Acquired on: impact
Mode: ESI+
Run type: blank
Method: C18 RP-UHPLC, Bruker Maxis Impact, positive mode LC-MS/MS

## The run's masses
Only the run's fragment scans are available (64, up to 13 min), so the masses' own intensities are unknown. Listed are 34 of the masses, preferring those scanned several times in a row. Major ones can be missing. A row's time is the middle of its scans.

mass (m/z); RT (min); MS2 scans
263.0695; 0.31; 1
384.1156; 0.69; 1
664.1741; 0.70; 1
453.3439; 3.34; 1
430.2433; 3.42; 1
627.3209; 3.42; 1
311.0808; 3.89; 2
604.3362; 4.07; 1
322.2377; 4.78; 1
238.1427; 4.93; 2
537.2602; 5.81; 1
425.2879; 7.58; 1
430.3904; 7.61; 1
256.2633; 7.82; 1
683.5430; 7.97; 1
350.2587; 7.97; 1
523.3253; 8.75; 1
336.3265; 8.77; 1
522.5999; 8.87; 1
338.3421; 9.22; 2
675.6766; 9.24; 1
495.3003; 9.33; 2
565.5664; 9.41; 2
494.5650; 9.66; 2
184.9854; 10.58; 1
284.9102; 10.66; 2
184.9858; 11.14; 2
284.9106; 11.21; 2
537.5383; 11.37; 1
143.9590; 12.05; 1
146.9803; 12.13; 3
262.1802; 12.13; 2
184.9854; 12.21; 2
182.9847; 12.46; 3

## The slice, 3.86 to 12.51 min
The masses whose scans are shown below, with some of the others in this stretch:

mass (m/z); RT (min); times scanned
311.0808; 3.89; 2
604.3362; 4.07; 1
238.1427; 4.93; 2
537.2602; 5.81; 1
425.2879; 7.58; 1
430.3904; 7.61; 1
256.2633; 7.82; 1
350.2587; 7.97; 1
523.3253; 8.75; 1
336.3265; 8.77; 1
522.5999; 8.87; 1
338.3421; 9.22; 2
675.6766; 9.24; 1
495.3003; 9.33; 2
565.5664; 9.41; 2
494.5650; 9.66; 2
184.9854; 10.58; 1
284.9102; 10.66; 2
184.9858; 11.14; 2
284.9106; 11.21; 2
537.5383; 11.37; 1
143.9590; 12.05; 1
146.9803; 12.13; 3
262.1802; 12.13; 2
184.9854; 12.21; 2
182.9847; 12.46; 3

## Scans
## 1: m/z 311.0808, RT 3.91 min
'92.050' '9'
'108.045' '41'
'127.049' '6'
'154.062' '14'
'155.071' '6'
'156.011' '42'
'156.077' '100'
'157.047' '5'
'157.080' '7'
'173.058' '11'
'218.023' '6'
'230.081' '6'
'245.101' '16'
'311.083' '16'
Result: [M+H]+ of C12H14N4O4S, probably Sulfadimethoxine, COc1cc(NS(=O)(=O)c2ccc(N)cc2)nc(OC)n1. Likely class: Benzene and substituted derivatives.
Peak assignments: 92.050: C6H6N+ from *c1ccc(N)cc1 | 108.045: C6H6NO+ | 156.011: C6H6NO2S+ from *S(=O)(=O)c1ccc(N)cc1 | 156.077: C6H10N3O2+ from *Nc1cc(OC)nc(OC)n1 | 218.023: C6H8N3O4S+ from *S(=O)(=O)Nc1cc(OC)nc(OC)n1 | 311.083: C12H15N4O4S+ (precursor)
Structure candidates for C12H14N4O4S [M+H]+, most likely first: 78% Sulfadimethoxine, COc1cc(NS(=O)(=O)c2ccc(N)cc2)nc(OC)n1 | 9% sulphamoprine, COc1cc(OC)nc(NS(=O)(=O)c2ccc(N)cc2)n1 | 5% Sulfadoxine, COc1ncnc(NS(=O)(=O)c2ccc(N)cc2)c1OC | 8% not listed

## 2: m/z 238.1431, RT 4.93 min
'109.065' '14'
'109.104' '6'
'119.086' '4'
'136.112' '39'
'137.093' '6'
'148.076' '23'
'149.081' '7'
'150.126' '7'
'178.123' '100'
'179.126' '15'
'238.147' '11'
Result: Ion C13H20NO3+, likely [M+H]+ of C13H19NO3; structure open.
Peak assignments: 109.065: C7H9O+ (loss of C6H11NO2) | 119.086: C9H11+ (loss of C4H9NO3) | 136.112: C9H14N+ (loss of C4H6O3) | 148.076: C9H10NO+ (loss of C4H10O2) | 178.123: C11H16NO+ (loss of C2H4O2)

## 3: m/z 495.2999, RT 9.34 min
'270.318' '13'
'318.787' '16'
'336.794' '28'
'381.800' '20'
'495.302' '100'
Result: Best ion formula, uncertain: C33H39N2O2+. This scan alone may not settle the call.

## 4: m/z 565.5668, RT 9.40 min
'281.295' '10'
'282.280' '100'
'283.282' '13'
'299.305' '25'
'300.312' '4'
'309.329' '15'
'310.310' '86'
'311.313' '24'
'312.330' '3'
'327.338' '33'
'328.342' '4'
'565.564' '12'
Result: [M+H]+ of C36H72N2O2; probably N-[2-(hexadecanoylamino)ethyl]octadecanamide, CCCCCCCCCCCCCCCCCC(=O)NCCNC(=O)CCCCCCCCCCCCCCC or a near isomer. Likely class: Fatty Acyls.
Peak assignments: 281.295: C18H37N2+ | 282.280: C18H36NO+ | 299.305: C18H39N2O+ | 310.310: C20H40NO+ | 327.338: C20H43N2O+ | 565.564: C36H73N2O2+ (precursor)

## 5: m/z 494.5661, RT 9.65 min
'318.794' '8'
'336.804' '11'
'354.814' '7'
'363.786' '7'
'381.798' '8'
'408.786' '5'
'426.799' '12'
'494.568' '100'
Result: Likely inorganic or metal-containing ion.

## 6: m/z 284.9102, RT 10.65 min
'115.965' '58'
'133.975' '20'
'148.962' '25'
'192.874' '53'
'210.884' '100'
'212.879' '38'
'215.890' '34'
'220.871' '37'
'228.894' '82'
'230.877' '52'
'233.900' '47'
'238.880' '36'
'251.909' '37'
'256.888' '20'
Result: Likely inorganic or metal-containing ion.

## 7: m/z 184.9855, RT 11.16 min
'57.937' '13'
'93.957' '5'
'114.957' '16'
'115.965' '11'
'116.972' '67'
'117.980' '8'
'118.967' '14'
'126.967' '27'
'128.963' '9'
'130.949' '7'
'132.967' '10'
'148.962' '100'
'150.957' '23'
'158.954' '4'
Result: Likely inorganic or metal-containing ion.

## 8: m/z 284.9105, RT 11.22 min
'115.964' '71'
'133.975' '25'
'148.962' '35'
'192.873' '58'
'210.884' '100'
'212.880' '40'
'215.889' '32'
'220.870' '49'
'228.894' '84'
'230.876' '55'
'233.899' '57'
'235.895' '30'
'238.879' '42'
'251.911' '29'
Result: Likely inorganic or metal-containing ion.

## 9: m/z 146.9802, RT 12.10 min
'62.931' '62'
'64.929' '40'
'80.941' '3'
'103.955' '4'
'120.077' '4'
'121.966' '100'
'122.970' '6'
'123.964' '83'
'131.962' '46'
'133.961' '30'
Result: Likely inorganic or metal-containing ion.

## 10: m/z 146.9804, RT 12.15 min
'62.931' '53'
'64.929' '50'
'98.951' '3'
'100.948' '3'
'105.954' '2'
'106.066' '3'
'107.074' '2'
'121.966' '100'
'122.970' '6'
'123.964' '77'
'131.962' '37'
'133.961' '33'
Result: Likely inorganic or metal-containing ion.

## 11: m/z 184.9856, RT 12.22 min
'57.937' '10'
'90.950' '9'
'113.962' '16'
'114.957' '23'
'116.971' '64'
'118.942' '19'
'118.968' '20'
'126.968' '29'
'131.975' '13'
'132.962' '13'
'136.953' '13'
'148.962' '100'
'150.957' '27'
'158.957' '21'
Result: Likely inorganic or metal-containing ion.

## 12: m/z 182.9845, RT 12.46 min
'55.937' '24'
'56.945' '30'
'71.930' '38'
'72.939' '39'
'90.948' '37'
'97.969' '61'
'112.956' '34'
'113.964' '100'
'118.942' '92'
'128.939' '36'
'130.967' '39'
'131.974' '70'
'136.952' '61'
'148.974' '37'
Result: Likely inorganic or metal-containing ion.

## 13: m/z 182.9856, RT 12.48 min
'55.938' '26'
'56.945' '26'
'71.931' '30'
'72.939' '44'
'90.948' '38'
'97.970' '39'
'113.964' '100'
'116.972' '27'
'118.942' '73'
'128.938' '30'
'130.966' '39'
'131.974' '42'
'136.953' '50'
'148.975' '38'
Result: Likely inorganic or metal-containing ion.

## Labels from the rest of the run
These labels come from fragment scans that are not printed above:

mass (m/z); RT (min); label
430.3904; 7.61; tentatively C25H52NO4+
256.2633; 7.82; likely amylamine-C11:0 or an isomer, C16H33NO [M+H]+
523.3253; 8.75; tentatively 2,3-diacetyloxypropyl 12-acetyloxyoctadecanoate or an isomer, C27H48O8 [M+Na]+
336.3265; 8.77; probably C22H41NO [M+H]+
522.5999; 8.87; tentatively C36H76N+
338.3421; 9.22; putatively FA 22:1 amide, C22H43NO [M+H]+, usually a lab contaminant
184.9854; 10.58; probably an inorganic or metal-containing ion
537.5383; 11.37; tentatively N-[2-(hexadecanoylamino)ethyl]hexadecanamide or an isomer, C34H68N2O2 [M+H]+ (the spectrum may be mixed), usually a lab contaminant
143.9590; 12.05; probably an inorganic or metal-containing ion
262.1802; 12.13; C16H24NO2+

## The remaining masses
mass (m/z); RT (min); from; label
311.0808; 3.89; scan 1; likely Sulfadimethoxine, C12H14N4O4S [M+H]+, often an added standard
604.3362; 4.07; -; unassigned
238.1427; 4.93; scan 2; probably C13H19NO3 [M+H]+
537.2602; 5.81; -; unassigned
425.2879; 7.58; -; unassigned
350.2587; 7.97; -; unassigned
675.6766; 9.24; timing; probably [2M+H]+ of the molecule that gives 338.3421 (putatively FA 22:1 amide), usually a lab contaminant
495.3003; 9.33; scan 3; tentatively C33H39N2O2+
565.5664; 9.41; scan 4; likely N-[2-(hexadecanoylamino)ethyl]octadecanamide or an isomer, C36H72N2O2 [M+H]+, usually a lab contaminant
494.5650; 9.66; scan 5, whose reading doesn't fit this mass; unassigned
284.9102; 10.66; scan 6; probably an inorganic or metal-containing ion
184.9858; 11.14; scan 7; probably an inorganic or metal-containing ion
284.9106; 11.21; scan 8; probably an inorganic or metal-containing ion
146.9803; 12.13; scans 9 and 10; probably an inorganic or metal-containing ion
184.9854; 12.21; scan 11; probably an inorganic or metal-containing ion
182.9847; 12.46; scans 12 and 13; probably an inorganic or metal-containing ion

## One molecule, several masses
- At 9.22 min, 2 masses probably come from one molecule, putatively FA 22:1 amide (C22H43NO), usually a lab contaminant: 338.3421 [M+H]+ and 675.6766 [2M+H]+.